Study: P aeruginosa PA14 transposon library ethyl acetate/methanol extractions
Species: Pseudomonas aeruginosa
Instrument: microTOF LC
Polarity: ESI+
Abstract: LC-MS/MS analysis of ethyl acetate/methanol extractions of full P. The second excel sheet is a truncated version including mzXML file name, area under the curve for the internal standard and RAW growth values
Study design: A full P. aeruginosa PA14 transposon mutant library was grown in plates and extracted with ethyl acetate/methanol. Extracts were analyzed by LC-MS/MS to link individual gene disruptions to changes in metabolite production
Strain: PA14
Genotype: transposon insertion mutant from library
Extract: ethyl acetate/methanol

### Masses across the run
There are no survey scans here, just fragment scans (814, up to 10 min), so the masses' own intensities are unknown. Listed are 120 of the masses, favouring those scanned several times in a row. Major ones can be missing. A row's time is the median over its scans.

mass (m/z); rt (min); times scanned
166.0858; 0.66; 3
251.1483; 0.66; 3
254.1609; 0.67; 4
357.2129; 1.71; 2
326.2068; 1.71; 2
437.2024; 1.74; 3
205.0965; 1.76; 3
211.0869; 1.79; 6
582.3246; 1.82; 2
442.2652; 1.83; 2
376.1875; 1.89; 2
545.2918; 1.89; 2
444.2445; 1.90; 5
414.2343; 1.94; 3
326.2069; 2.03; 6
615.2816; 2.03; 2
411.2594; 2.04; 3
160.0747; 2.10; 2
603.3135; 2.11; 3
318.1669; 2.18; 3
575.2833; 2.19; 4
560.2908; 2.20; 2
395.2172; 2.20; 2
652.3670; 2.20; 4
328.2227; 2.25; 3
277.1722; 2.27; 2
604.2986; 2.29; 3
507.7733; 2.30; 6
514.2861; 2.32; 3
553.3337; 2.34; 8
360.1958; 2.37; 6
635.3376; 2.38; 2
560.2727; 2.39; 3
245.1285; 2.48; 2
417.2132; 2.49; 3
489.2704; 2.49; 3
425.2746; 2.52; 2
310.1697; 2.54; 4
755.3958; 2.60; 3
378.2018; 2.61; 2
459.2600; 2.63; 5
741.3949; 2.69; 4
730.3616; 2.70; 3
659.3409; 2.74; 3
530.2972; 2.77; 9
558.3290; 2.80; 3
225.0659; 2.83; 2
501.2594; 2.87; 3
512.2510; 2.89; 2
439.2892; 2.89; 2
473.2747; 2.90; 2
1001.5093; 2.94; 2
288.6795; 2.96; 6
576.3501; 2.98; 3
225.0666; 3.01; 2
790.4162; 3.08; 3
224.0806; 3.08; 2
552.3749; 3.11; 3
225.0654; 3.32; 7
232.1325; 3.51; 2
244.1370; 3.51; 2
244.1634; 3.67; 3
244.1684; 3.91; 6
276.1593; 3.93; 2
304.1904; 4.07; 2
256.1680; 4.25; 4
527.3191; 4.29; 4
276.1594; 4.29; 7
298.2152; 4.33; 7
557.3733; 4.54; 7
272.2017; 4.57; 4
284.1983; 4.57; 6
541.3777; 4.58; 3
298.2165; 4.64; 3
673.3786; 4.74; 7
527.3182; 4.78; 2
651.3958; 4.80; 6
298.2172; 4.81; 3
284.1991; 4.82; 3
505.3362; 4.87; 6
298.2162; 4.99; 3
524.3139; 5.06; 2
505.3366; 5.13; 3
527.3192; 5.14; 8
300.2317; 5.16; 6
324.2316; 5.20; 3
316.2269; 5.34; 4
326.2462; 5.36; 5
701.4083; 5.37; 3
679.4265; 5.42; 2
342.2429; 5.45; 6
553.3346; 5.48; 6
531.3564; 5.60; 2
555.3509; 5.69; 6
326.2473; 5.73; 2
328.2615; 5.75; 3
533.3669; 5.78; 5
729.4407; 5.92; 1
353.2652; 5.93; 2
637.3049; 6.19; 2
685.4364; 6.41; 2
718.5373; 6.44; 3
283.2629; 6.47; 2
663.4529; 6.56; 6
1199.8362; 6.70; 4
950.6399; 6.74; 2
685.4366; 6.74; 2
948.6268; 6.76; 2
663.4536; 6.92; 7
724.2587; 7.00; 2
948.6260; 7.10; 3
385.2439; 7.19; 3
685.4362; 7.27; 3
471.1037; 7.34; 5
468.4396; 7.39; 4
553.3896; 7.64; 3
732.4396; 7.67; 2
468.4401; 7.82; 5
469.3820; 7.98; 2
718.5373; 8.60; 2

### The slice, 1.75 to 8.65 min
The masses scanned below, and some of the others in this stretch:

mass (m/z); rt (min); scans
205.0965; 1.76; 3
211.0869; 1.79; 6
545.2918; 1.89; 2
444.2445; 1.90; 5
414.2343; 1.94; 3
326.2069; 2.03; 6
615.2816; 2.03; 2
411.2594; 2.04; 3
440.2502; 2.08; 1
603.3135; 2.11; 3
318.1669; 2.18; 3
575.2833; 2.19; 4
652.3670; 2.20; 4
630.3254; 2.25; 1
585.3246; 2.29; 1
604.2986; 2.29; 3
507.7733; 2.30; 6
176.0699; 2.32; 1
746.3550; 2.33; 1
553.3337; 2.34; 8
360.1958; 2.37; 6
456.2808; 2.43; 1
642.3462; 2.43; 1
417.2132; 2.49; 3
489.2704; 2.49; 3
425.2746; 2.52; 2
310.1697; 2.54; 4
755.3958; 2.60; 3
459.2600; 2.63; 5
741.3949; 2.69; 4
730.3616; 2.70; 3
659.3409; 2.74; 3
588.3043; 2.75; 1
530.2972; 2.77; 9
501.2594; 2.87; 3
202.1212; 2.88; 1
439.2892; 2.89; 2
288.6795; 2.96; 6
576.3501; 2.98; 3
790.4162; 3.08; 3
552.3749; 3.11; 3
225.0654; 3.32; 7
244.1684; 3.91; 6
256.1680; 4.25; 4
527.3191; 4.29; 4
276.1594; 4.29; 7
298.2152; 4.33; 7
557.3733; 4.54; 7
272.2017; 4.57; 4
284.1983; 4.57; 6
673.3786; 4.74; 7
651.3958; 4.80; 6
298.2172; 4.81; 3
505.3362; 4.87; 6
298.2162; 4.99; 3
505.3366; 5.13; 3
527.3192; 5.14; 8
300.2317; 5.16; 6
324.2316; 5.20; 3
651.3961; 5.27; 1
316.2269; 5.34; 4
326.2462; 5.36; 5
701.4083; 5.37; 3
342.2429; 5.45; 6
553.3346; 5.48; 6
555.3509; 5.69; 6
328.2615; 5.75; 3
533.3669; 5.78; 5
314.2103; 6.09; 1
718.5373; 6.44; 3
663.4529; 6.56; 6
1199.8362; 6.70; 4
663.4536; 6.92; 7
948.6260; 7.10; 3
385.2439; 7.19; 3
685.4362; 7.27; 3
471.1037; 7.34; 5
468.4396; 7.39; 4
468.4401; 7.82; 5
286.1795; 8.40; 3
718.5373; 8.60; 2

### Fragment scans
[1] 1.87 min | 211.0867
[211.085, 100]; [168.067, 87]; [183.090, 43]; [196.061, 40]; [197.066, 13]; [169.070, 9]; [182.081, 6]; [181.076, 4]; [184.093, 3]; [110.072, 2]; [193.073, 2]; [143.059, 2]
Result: Pyocyanin, C[n+]1c2ccccc2nc2c([O-])cccc21; C13H10N2O, [M+H]+. No standard was run. (p = 0.90).
Ranked candidates for C13H10N2O [M+H]+: Pyocyanin, C[n+]1c2ccccc2nc2c([O-])cccc21 0.90; something else 0.10
Assigned peaks: 181.076 = C12H9N2+ (loss of CH2O); 183.090 = C12H11N2+ (loss of CO); 211.085 = precursor

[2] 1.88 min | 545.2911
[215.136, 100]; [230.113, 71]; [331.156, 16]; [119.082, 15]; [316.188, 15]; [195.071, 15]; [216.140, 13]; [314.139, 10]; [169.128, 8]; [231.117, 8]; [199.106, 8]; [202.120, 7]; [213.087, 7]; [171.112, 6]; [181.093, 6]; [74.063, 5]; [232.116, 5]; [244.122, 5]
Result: Likely formula C23H40N6O9 ([M+H]+, ion C23H41N6O9+). (p = 0.94). Likely class: Carboxylic acids and derivatives.
Ranked candidates for C23H40N6O9 [M+H]+: CC(C)C(NC(=O)C1CCCN1C(=O)C(NC(=O)C(CCC(N)=O)NC(=O)C(N)C(C)O)C(C)O)C(=O)O (in silico) 0.22; something else 0.78
Assigned peaks: 119.082 = C4H11N2O2+; 171.112 = C8H15N2O2+; 181.093 = C4H13N4O4+; 195.071 = C4H11N4O5+; 230.113 = C9H16N3O4+; 244.122 = C12H14N5O+; 331.156 = C8H23N6O8+

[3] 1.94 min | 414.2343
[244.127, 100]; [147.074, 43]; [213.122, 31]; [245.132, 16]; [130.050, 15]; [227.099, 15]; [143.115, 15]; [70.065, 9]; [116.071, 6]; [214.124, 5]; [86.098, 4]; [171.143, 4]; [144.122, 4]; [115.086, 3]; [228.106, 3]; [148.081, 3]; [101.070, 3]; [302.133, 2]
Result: Likely formula C18H31N5O6 ([M+H]+, ion C18H32N5O6+). (p = 0.96). Likely class: Polypeptides.
Ranked candidates for C18H31N5O6 [M+H]+: CCC(C)C(NC(=O)CN)C(=O)N1CCCC1C(=O)NC(CCC(N)=O)C(=O)O (in silico) 0.11; CC(C)CC(NC(=O)CN)C(=O)N1CCCC1C(=O)NC(CCC(N)=O)C(=O)O (in silico) 0.05; something else 0.84
Assigned peaks: 70.065 = C4H8N+; 86.098 = C5H12N+; 116.071 = C5H10NO2+; 130.050 = C5H8NO3+; 227.099 = C5H15N4O6+ (loss of C13H17N)

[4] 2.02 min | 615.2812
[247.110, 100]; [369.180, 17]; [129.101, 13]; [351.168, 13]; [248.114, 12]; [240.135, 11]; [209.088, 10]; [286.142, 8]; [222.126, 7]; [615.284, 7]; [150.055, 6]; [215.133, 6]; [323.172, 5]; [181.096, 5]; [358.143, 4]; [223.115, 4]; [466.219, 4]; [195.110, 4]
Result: Likely formula C26H42N6O9S ([M+H]+, ion C26H43N6O9S+). (p = 0.92).
Ranked candidates for C26H42N6O9S [M+H]+: CSCCC(NC(=O)C1CCCN1C(=O)C(CCC(=O)O)NC(=O)C(CCCCN)NC(=O)C1CCC(=O)N1)C(=O)O (in silico) 0.23; something else 0.77
Assigned peaks: 129.101 = C6H13N2O+; 150.055 = C8H8NO2+; 181.096 = C9H13N2O2+; 215.133 = C9H19N4S+; 615.284 = precursor

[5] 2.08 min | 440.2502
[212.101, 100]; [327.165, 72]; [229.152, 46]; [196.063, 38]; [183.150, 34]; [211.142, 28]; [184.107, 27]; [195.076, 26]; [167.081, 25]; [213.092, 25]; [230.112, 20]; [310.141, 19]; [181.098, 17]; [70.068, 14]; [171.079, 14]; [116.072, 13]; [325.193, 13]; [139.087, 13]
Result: Likely formula C20H33N5O6 ([M+H]+, ion C20H34N5O6+). (p = 0.94).
Ranked candidates for C20H33N5O6 [M+H]+: CC(C)CC(N)C(=O)N1CCCC1C(=O)NC(CC(N)=O)C(=O)N1CCCC1C(=O)O (in silico) 0.06; CCC(C)C(N)C(=O)N1CCCC1C(=O)NC(CC(N)=O)C(=O)N1CCCC1C(=O)O (in silico) 0.04; something else 0.90
Assigned peaks: 116.072 = C5H10NO2+; 139.087 = C7H11N2O+; 167.081 = C8H11N2O2+; 171.079 = C12H11O+; 181.098 = C9H13N2O2+; 183.150 = C10H19N2O+; 184.107 = C8H14N3O2+; 195.076 = C9H11N2O3+; 213.092 = C14H13O2+; 327.165 = C14H23N4O5+ (loss of C6H11NO)

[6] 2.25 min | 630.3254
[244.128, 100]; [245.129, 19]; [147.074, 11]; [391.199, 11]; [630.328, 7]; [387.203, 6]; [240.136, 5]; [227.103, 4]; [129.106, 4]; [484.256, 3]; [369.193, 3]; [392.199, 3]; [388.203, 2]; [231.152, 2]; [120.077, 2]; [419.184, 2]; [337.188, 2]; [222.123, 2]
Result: Likely formula C30H43N7O8 ([M+H]+, ion C30H44N7O8+). (p = 0.97). Likely class: Polypeptides.
Ranked candidates for C30H43N7O8 [M+H]+: NCCCCC(NC(=O)C1CCC(=O)N1)C(=O)NC(Cc1ccccc1)C(=O)N1CCCC1C(=O)NC(CCC(N)=O)C(=O)O (in silico) 0.22; something else 0.78

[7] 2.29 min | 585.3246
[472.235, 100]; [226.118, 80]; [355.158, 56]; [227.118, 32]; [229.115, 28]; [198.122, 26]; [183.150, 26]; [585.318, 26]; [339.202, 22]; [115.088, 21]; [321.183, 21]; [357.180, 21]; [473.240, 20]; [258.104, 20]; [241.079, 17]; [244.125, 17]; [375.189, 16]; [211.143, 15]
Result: Likely formula C26H44N6O9 ([M+H]+, ion C26H45N6O9+). (p = 0.96).
Ranked candidates for C26H44N6O9 [M+H]+: CC(C)CC(N)C(=O)N1CCCC1C(=O)NC(CCC(N)=O)C(=O)NC(CCC(=O)O)C(=O)NC(C(=O)O)C(C)C (in silico) 0.11; CCC(C)C(N)C(=O)N1CCCC1C(=O)NC(CCC(N)=O)C(=O)NC(CCC(=O)O)C(=O)NC(C(=O)O)C(C)C (in silico) 0.06; something else 0.83
Assigned peaks: 115.088 = C5H11N2O+; 183.150 = C10H19N2O+; 211.143 = C11H19N2O2+; 226.118 = C10H16N3O3+; 227.118 = C14H15N2O+; 229.115 = C5H17N4O6+; 244.125 = C5H18N5O6+; 357.180 = C15H25N4O6+; 472.235 = C20H34N5O8+ (loss of C6H11NO); 585.318 = precursor

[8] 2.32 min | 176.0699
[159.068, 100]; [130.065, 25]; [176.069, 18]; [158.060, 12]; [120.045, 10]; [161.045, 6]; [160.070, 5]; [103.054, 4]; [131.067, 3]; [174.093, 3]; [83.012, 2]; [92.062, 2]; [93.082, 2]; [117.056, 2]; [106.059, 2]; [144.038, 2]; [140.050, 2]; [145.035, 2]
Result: Likely formula C10H9NO2 ([M+H]+, ion C10H10NO2+). (p = 0.96).
Ranked candidates for C10H9NO2 [M+H]+: 1-hydroxy-2-methylquinolin-4-one, Cc1cc(=O)c2ccccc2n1O 0.46; something else 0.54
Assigned peaks: 103.054 = C8H7+ (loss of C2H3NO2); 120.045 = C7H6NO+ (loss of C3H4O); 130.065 = C9H8N+ (loss of CH2O2); 158.060 = C10H8NO+ (loss of H2O); 176.069 = precursor

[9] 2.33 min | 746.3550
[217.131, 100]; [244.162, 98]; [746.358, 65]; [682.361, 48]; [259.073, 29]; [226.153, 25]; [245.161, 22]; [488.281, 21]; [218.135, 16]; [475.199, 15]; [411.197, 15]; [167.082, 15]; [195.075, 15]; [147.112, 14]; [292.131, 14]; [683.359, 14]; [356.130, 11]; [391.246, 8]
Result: Likely formula C35H51N7O9S ([M+H]+, ion C35H52N7O9S+). (p = 0.91).
Ranked candidates for C35H51N7O9S [M+H]+: CS(=O)CCC(NC(=O)C1CCC(=O)N1)C(=O)N1CCCC1C(=O)NC(Cc1ccccc1)C(=O)N1CCCC1C(=O)NC(CCCCN)C(=O)O (in silico) 0.22; something else 0.78
Assigned peaks: 147.112 = C6H15N2O2+; 167.082 = C8H11N2O2+; 195.075 = C9H11N2O3+; 245.161 = C10H21N4O3+; 746.358 = precursor

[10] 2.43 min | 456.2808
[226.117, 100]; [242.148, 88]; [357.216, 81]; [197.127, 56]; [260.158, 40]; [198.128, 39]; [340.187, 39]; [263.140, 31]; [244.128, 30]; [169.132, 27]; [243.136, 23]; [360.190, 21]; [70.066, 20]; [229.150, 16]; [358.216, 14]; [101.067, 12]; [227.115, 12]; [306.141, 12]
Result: Likely formula C21H37N5O6 ([M+H]+, ion C21H38N5O6+). (p = 0.96).
Ranked candidates for C21H37N5O6 [M+H]+: CC(C)CC(NC(=O)C(CCC(N)=O)NC(=O)C1CCCN1C(=O)C(N)C(C)C)C(=O)O (in silico) 0.15; CCC(C)C(NC(=O)C(CCC(N)=O)NC(=O)C1CCCN1C(=O)C(N)C(C)C)C(=O)O (in silico) 0.05; something else 0.80
Assigned peaks: 70.066 = C4H8N+; 197.127 = C10H17N2O2+; 198.128 = C14H16N+; 227.115 = C9H15N4O3+; 244.128 = C10H18N3O4+; 260.158 = C11H22N3O4+ (loss of C10H16N2O2); 263.140 = C14H19N2O3+ (loss of C7H19N3O3); 306.141 = C10H20N5O6+ (loss of C11H18); 340.187 = C16H26N3O5+ (loss of C5H12N2O); 358.216 = C20H28N3O3+

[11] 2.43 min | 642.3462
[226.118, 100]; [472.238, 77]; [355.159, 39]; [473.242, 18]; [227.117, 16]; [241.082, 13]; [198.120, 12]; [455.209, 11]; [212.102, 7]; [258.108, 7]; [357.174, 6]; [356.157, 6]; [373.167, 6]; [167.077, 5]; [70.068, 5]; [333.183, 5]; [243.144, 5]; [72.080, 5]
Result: Likely formula C28H47N7O10 ([M+H]+, ion C28H48N7O10+). (p = 0.92).
Assigned peaks: 72.080 = C4H10N+; 212.102 = C9H14N3O3+; 226.118 = C10H16N3O3+; 227.117 = C14H15N2O+

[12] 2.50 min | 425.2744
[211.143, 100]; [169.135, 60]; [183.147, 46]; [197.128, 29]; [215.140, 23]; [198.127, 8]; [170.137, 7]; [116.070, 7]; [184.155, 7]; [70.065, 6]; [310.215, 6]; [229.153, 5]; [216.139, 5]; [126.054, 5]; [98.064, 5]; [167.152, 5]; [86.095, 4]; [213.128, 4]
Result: Likely formula C21H36N4O5 ([M+H]+, ion C21H37N4O5+). (p = 0.96).
Ranked candidates for C21H36N4O5 [M+H]+: CC(C)CC(N)C(=O)N1CCCC1C(=O)NC(C(=O)N1CCCC1C(=O)O)C(C)C (in silico) 0.14; CCC(C)C(N)C(=O)N1CCCC1C(=O)NC(C(=O)N1CCCC1C(=O)O)C(C)C (in silico) 0.04; something else 0.82
Assigned peaks: 70.065 = C4H8N+; 86.095 = C5H12N+; 116.070 = C5H10NO2+; 169.135 = C9H17N2O+; 197.128 = C10H17N2O2+; 198.127 = C14H16N+; 211.143 = C11H19N2O2+; 213.128 = C15H17O+; 215.140 = C10H19N2O3+; 216.139 = C14H18NO+; 229.153 = C11H21N2O3+ (loss of C10H16N2O2); 310.215 = C16H28N3O3+ (loss of C5H9NO2)

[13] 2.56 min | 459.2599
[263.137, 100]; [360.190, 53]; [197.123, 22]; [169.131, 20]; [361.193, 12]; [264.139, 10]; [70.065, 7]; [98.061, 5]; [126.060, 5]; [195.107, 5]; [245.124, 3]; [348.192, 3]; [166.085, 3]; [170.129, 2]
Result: Likely formula C24H34N4O5 ([M+H]+, ion C24H35N4O5+). (p = 0.95).
Ranked candidates for C24H34N4O5 [M+H]+: CC(C)C(N)C(=O)N1CCCC1C(=O)N1CCCC1C(=O)NC(Cc1ccccc1)C(=O)O (in silico) 0.23; something else 0.77
Assigned peaks: 70.065 = C4H8N+; 98.061 = C5H8NO+; 195.107 = C5H15N4O4+; 197.123 = C5H17N4O4+; 360.190 = C19H26N3O4+ (loss of C5H9NO)

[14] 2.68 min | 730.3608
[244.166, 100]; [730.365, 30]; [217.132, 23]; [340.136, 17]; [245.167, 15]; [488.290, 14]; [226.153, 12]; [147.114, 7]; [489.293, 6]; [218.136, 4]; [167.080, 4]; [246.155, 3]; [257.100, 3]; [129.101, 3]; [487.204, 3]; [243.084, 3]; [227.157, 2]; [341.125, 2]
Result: Likely formula C35H51N7O8S ([M+H]+, ion C35H52N7O8S+). (p = 0.96).
Ranked candidates for C35H51N7O8S [M+H]+: CSCCC(NC(=O)C1CCC(=O)N1)C(=O)N1CCCC1C(=O)NC(Cc1ccccc1)C(=O)N1CCCC1C(=O)NC(CCCCN)C(=O)O (in silico) 0.22; something else 0.78
Assigned peaks: 147.114 = C6H15N2O2+; 244.166 = C11H22N3O3+; 730.365 = precursor

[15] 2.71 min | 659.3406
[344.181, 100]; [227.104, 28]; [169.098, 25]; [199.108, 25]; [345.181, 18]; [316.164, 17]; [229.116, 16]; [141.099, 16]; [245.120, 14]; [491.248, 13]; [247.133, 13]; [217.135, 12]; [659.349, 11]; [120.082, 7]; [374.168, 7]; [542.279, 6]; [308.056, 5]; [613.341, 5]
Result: Likely formula C32H46N6O9 ([M+H]+, ion C32H47N6O9+). (p = 0.95).
Ranked candidates for C32H46N6O9 [M+H]+: CC(N)C(=O)N1CCCC1C(=O)NC(Cc1ccccc1)C(=O)N1CCCC1C(=O)NC(CCC(=O)O)C(=O)NC(C(=O)O)C(C)C (in silico) 0.22; something else 0.78
Assigned peaks: 120.082 = C8H10N+; 169.098 = C8H13N2O2+; 199.108 = C9H15N2O3+; 217.135 = C13H17N2O+; 613.341 = C31H45N6O7+ (loss of CH2O2)

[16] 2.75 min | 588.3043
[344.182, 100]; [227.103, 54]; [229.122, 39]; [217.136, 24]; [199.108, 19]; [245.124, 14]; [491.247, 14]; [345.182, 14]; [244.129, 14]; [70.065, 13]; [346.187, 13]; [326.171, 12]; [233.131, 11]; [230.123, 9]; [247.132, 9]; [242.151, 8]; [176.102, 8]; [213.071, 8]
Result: Likely formula C29H41N5O8 ([M+H]+, ion C29H42N5O8+). (p = 0.91).
Ranked candidates for C29H41N5O8 [M+H]+: CC(C)C(NC(=O)C(CCC(=O)O)NC(=O)C1CCCN1C(=O)C(Cc1ccccc1)NC(=O)C1CCCN1)C(=O)O (in silico) 0.18; CC(C)C(NC(=O)C(CCC(=O)O)NC(=O)C1CCCN1C(=O)C1CCCN1C(=O)C(N)Cc1ccccc1)C(=O)O (in silico) 0.03; something else 0.79
Assigned peaks: 70.065 = C4H8N+; 176.102 = C6H14N3O3+; 199.108 = C9H15N2O3+; 227.103 = C10H15N2O4+; 229.122 = C15H17O2+; 242.151 = C11H20N3O3+; 244.129 = C10H18N3O4+; 245.124 = C9H17N4O4+; 247.132 = C15H19O3+; 491.247 = C24H35N4O7+ (loss of C5H7NO)

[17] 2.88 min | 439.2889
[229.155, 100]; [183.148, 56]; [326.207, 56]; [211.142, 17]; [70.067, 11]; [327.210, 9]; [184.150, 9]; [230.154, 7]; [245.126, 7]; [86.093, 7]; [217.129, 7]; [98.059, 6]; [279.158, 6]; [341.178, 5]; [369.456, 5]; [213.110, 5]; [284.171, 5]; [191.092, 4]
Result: Likely formula C22H38N4O5 ([M+H]+, ion C22H39N4O5+). (p = 0.94).
Ranked candidates for C22H38N4O5 [M+H]+: CC(C)CC(N)C(=O)N1CCCC1C(=O)N1CCCC1C(=O)NC(CC(C)C)C(=O)O 0.13; CCC(C)C(N)C(=O)N1CCCC1C(=O)N1CCCC1C(=O)NC(CC(C)C)C(=O)O (in silico) 0.06; CCC(C)C(N)C(=O)N1CCCC1C(=O)N1CCCC1C(=O)NC(C(=O)O)C(C)CC (in silico) 0.05; CCC(C)C(NC(=O)C1CCCN1C(=O)C1CCCN1C(=O)C(N)CC(C)C)C(=O)O (in silico) 0.04; something else 0.72
Assigned peaks: 98.059 = C5H8NO+; 183.148 = C10H19N2O+; 217.129 = C8H17N4O3+; 229.155 = C11H21N2O3+; 230.154 = C15H20NO+; 245.126 = C9H17N4O4+ (loss of C13H22O); 279.158 = C16H23O4+ (loss of C6H16N4O); 326.207 = C16H28N3O4+ (loss of C6H11NO); 341.178 = C15H25N4O5+ (loss of C7H14)

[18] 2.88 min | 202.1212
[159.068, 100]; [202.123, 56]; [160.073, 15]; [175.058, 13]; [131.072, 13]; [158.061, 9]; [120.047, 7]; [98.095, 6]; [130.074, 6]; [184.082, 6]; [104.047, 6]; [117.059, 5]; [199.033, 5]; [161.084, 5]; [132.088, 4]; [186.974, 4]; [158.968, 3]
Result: Likely formula C13H15NO ([M+H]+, ion C13H16NO+). (p = 0.94).
Ranked candidates for C13H15NO [M+H]+: 2-butyl-1H-quinolin-4-one, CCCCc1cc(=O)c2ccccc2[nH]1 0.17; 2-(2-methylpropyl)-1H-quinolin-4-one, CC(C)Cc1cc(=O)c2ccccc2[nH]1 0.09; something else 0.74
Assigned peaks: 98.095 = C6H12N+ (loss of C7H4O); 158.061 = C10H8NO+ (loss of C3H8); 202.123 = precursor

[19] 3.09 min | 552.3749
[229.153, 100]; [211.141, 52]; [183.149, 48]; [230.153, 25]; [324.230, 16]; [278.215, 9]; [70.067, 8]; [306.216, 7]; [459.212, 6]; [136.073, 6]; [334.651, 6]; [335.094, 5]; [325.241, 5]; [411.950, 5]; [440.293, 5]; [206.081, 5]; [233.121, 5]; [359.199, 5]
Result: Likely formula C28H49N5O6 ([M+H]+, ion C28H50N5O6+). (p = 0.92).
Ranked candidates for C28H49N5O6 [M+H]+: CC(C)CC(N)C(=O)N1CCCC1C(=O)NC(CC(C)C)C(=O)N1CCCC1C(=O)NC(CC(C)C)C(=O)O 0.17; CCC(C)C(N)C(=O)N1CCCC1C(=O)NC(C(=O)N1CCCC1C(=O)NC(C(=O)O)C(C)CC)C(C)CC (in silico) 0.16; something else 0.67
Assigned peaks: 70.067 = C4H8N+; 183.149 = C10H19N2O+; 206.081 = C11H12NO3+; 211.141 = C6H19N4O4+; 229.153 = C11H21N2O3+; 278.215 = C11H28N5O3+; 324.230 = C17H30N3O3+; 325.241 = C13H33N4O5+; 440.293 = C26H38N3O3+

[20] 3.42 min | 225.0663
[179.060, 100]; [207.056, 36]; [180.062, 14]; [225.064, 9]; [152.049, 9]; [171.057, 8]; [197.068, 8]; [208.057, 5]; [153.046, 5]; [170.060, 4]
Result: phenazine-1-carboxylic acid, O=C(O)c1cccc2nc3ccccc3nc12; C13H8N2O2, [M+H]+. No standard was run. (p = 0.95). Likely class: Diazanaphthalenes.
Ranked candidates for C13H8N2O2 [M+H]+: phenazine-1-carboxylic acid, O=C(O)c1cccc2nc3ccccc3nc12 0.95; something else 0.05
Assigned peaks: 152.049 = C11H6N+ (loss of C2H3NO2); 170.060 = C11H8NO+ (loss of C2HNO); 171.057 = C10H7N2O+ (loss of C3H2O); 179.060 = C12H7N2+ (loss of CH2O2); 207.056 = C13H7N2O+ (loss of H2O); 225.064 = precursor

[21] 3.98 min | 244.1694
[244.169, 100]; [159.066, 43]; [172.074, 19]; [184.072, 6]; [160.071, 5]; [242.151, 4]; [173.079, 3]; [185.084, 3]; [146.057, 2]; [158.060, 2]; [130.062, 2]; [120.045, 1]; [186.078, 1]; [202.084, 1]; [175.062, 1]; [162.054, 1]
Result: HHQ, CCCCCCCc1cc(=O)c2ccccc2[nH]1; C16H21NO, [M+H]+. No standard was run. (p = 0.97).
Ranked candidates for C16H21NO [M+H]+: HHQ, CCCCCCCc1cc(=O)c2ccccc2[nH]1 0.97; something else 0.03
Assigned peaks: 158.060 = C10H8NO+ (*Cc1cc(=O)c2ccccc2[nH]1); 172.074 = C11H10NO+ (*CCc1cc(=O)c2ccccc2[nH]1); 244.169 = precursor

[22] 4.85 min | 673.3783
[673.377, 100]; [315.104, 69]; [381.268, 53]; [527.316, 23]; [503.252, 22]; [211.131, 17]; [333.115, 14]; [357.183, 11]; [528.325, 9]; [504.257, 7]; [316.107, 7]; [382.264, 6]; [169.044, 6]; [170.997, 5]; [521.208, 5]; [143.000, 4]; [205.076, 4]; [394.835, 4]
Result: Tentatively Rha-Rha-C10-C10, CCCCCCCC(CC(=O)O)OC(=O)CC(CCCCCCC)OC1OC(C)C(O)C(O)C1OC1OC(C)C(O)C(O)C1O or a related isomer (C32H58O13, [M+Na]+). (p = 0.65).
Assigned peaks: 381.268 = C22H37O5+; 503.252 = C24H39O11+; 527.316 = C26H48NaO9+ (loss of C6H10O4); 673.377 = precursor

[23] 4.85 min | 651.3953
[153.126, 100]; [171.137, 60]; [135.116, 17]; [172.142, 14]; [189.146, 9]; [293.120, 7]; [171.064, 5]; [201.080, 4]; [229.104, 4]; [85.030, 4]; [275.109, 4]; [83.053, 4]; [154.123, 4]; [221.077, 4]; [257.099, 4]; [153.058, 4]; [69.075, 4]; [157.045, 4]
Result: Comes out with scan 22, and the two masses fit one molecule, C32H58O13, as [M+Na]+ there and [M+H]+ here. The ion is then C32H59O13+.
Assigned peaks: 85.030 = C4H5O2+; 135.116 = C10H15+; 153.126 = C10H17O+; 171.064 = C8H11O4+; 171.137 = C10H19O2+; 189.146 = C10H21O3+; 229.104 = C18H13+

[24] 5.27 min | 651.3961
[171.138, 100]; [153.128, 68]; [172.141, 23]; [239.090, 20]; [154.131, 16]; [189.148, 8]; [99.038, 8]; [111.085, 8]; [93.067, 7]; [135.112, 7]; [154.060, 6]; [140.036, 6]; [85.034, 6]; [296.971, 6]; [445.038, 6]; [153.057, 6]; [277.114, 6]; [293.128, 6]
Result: Likely formula C32H58O13 ([M+H]+, ion C32H59O13+). (p = 0.95).
Ranked candidates for C32H58O13 [M+H]+: Rha-Rha-C10-C10, CCCCCCCC(CC(=O)O)OC(=O)CC(CCCCCCC)OC1OC(C)C(O)C(O)C1OC1OC(C)C(O)C(O)C1O 0.49; CCCCCCCC(CC(=O)O)OC(=O)CC(CCCCCCC)OC1OC(C)C(O)C(OC2OC(C)C(O)C(O)C2O)C1O 0.10; something else 0.41
Assigned peaks: 153.128 = C10H17O+; 171.138 = C10H19O2+; 189.148 = C10H21O3+; 239.090 = C12H15O5+

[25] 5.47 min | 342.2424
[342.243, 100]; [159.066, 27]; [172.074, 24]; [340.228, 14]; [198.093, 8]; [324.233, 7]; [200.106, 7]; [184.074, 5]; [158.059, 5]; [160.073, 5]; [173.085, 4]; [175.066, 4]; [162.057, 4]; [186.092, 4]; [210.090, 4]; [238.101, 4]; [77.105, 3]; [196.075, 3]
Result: Likely formula C22H31NO2 ([M+H]+, ion C22H32NO2+). (p = 0.91).
Ranked candidates for C22H31NO2 [M+H]+: CCCCCCCCC=CCCCc1cc(O)c2ccccc2[n+]1[O-] (in silico) 0.10; something else 0.90
Assigned peaks: 158.059 = C10H8NO+ (loss of C12H24O); 162.057 = C9H8NO2+ (loss of C13H24); 172.074 = C11H10NO+ (loss of C11H22O); 186.092 = C12H12NO+ (loss of C10H20O); 198.093 = C13H12NO+ (loss of C9H20O); 200.106 = C13H14NO+ (loss of C9H18O); 324.233 = C22H30NO+ (loss of H2O); 342.243 = precursor

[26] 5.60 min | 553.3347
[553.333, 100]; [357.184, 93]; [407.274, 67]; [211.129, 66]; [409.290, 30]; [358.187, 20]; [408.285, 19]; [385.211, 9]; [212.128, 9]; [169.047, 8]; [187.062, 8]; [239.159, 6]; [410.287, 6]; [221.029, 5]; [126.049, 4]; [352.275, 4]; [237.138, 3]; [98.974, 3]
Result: Likely formula C28H50O9 ([M+Na]+, ion C28H50NaO9+). (p = 0.96). Likely class: Fatty Acyls.
Ranked candidates for C28H50O9 [M+Na]+: CCCCCCC=CCC(CC(=O)OC(CCCCCCC)CC(=O)O)OC1OC(C)C(O)C(O)C1O 0.12; CCCCCCCC=CC(CC(=O)O)OC(=O)CC(CCCCCCC)OC1OC(C)C(O)C(O)C1O (in silico) 0.11; something else 0.77
Assigned peaks: 169.047 = C6H10NaO4+; 187.062 = C8H11O5+; 211.129 = C10H20NaO3+; 239.159 = C12H24NaO3+; 357.184 = C16H30NaO7+ (loss of C12H20O2); 407.274 = C22H40NaO5+ (loss of C6H10O4); 553.333 = precursor

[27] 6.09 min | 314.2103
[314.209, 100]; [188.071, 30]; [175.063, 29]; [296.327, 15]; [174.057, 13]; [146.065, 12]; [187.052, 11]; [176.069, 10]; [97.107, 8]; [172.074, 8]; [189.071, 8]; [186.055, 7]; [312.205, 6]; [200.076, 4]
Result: Likely formula C20H27NO2 ([M+H]+, ion C20H28NO2+). (p = 0.93).
Ranked candidates for C20H27NO2 [M+H]+: CCCCCCCCC=CCc1[nH]c2ccccc2c(=O)c1O (in silico) 0.15; 1-hydroxy-2-[(Z)-undec-4-enyl]quinolin-4-one, CCCCCCC=CCCCc1cc(=O)c2ccccc2n1O 0.08; something else 0.77
Assigned peaks: 172.074 = C11H10NO+ (loss of C9H18O); 186.055 = C11H8NO2+ (loss of C9H20); 188.071 = C11H10NO2+ (loss of C9H18)

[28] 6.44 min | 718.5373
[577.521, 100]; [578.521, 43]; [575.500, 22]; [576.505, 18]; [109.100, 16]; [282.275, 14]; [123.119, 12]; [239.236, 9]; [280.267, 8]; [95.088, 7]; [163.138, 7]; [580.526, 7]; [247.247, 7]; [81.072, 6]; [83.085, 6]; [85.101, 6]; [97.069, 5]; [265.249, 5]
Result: The ion is C39H77NO8P+. (p = 1.00). Likely class: Glycerophospholipids.
Assigned peaks: 83.085 = C6H11+; 85.101 = C6H13+; 109.100 = C8H13+; 123.119 = C9H15+; 239.236 = C16H31O+; 577.521 = C37H69O4+ (loss of C2H8NO4P)

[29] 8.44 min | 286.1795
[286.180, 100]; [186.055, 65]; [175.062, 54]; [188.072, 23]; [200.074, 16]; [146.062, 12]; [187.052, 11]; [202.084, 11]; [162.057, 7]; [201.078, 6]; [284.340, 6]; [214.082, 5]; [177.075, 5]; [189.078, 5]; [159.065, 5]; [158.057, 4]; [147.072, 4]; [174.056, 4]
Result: Likely formula C18H23NO2 ([M+H]+, ion C18H24NO2+). (p = 0.93).
Ranked candidates for C18H23NO2 [M+H]+: 1-hydroxy-2-(non-1-en-1-yl)quinolin-4-one, CCCCCCCC=Cc1cc(=O)c2ccccc2n1O 0.31; CCCCCCCC=Cc1[nH]c2ccccc2c(=O)c1O (in silico) 0.12; something else 0.57
Assigned peaks: 146.062 = C9H8NO+ (loss of C9H16O); 174.056 = C10H8NO2+ (loss of C8H16); 186.055 = C11H8NO2+ (loss of C7H16); 188.072 = C11H10NO2+ (loss of C7H14); 202.084 = C12H12NO2+ (loss of C6H12); 286.180 = precursor

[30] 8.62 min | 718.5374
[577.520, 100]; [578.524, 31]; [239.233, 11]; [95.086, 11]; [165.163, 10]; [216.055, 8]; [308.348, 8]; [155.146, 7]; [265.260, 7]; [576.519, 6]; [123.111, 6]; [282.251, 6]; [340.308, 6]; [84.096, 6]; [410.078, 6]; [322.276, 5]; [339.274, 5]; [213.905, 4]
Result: The ion is C39H77NO8P+. (p = 1.00).
Assigned peaks: 95.086 = C7H11+; 165.163 = C12H21+; 322.276 = C20H36NO2+; 577.520 = C37H69O4+ (loss of C2H8NO4P)

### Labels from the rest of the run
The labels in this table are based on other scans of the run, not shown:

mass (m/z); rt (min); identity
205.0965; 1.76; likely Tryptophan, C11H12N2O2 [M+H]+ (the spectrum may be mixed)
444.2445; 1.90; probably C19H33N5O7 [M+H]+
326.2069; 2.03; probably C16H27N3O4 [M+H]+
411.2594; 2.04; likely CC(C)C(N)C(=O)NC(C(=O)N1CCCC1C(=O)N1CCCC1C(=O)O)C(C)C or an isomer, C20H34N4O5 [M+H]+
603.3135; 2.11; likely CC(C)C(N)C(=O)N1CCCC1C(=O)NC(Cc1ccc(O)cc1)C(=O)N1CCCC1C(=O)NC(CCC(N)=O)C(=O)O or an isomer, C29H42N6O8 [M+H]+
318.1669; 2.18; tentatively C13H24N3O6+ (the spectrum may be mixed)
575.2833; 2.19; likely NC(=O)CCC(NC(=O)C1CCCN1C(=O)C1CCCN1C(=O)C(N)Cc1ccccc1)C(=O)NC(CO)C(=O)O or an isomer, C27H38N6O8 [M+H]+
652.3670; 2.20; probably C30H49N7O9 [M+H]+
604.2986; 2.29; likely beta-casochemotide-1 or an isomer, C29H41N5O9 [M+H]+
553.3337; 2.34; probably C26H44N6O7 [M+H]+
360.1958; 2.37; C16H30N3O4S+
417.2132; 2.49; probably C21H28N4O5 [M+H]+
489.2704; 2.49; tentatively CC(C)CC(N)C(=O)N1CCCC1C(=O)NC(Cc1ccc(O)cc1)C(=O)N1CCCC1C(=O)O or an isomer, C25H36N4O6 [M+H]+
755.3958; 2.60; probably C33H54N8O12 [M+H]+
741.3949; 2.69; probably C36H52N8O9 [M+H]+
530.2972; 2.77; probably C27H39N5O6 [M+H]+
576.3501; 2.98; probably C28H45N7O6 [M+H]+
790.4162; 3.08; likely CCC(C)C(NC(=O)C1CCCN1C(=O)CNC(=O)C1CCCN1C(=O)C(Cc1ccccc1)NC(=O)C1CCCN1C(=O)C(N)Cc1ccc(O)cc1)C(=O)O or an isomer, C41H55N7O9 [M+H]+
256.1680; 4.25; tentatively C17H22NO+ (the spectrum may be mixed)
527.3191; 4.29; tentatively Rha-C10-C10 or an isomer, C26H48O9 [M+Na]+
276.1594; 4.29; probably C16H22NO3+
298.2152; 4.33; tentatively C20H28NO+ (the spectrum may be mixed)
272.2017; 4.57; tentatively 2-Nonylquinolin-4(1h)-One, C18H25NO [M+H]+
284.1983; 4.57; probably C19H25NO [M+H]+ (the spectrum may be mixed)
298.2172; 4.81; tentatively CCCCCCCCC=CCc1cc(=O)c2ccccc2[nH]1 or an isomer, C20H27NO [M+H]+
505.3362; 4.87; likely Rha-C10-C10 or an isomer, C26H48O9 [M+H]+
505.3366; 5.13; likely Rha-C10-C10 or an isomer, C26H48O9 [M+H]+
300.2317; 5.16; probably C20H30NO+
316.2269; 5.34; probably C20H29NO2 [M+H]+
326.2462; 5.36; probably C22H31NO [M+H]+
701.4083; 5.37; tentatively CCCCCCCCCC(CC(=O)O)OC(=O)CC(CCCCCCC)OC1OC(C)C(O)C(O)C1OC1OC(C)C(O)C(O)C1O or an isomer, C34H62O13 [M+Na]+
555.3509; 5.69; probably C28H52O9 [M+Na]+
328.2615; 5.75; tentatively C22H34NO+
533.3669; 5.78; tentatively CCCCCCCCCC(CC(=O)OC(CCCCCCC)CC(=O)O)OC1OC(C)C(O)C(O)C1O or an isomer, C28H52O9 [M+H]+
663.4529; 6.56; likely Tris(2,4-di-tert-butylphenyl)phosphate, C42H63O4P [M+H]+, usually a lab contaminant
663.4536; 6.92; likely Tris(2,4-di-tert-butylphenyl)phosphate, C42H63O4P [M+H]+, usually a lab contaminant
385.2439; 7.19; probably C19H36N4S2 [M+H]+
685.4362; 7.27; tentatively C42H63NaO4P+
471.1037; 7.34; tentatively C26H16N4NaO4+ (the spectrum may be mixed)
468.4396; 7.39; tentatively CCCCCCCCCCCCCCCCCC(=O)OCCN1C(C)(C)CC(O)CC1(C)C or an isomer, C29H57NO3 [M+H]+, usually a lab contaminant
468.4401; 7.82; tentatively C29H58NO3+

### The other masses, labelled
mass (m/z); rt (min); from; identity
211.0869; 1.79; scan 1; Pyocyanin, C13H10N2O [M+H]+
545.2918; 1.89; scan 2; probably C23H40N6O9 [M+H]+
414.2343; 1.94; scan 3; probably C18H31N5O6 [M+H]+
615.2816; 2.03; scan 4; probably C26H42N6O9S [M+H]+
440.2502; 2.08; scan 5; probably C20H33N5O6 [M+H]+
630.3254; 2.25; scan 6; probably C30H43N7O8 [M+H]+
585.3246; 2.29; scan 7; probably C26H44N6O9 [M+H]+
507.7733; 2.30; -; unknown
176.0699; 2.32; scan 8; probably C10H9NO2 [M+H]+
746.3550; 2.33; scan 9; probably C35H51N7O9S [M+H]+
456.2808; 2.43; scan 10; probably C21H37N5O6 [M+H]+
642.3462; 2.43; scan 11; probably C28H47N7O10 [M+H]+
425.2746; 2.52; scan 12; probably C21H36N4O5 [M+H]+
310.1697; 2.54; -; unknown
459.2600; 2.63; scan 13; probably C24H34N4O5 [M+H]+
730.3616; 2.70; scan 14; probably C35H51N7O8S [M+H]+
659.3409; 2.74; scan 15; probably C32H46N6O9 [M+H]+
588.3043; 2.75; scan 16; probably C29H41N5O8 [M+H]+
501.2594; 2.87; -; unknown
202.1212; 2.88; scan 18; probably C13H15NO [M+H]+
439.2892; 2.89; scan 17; probably C22H38N4O5 [M+H]+
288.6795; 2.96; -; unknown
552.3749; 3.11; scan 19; probably C28H49N5O6 [M+H]+
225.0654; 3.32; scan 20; phenazine-1-carboxylic acid, C13H8N2O2 [M+H]+
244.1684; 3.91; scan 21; HHQ, C16H21NO [M+H]+
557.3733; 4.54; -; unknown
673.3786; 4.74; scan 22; tentatively Rha-Rha-C10-C10 or an isomer, C32H58O13 [M+Na]+
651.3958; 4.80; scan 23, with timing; probably [M+H]+ of the molecule that gives 673.3786 (tentatively Rha-Rha-C10-C10 or an isomer)
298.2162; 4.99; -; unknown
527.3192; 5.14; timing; probably [M+Na]+ of the molecule that gives 505.3366 (likely Rha-C10-C10 or an isomer)
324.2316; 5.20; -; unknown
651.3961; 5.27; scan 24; probably C32H58O13 [M+H]+
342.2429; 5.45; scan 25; probably C22H31NO2 [M+H]+
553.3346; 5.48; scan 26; probably C28H50O9 [M+Na]+
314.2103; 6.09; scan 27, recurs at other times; probably C20H27NO2 [M+H]+ (perhaps background, or a peak's tail)
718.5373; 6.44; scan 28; C39H77NO8P+
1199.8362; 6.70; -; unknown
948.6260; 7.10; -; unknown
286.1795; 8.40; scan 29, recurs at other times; probably C18H23NO2 [M+H]+ (perhaps background, or a peak's tail)
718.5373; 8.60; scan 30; C39H77NO8P+

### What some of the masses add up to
- At 4.74 min, 2 masses probably come from one molecule, tentatively Rha-Rha-C10-C10 or an isomer (C32H58O13): 673.3786 [M+Na]+ and 651.3958 [M+H]+.
- At 5.13 min, 2 masses probably come from one molecule, likely Rha-C10-C10 or an isomer (C26H48O9): 505.3366 [M+H]+ and 527.3192 [M+Na]+.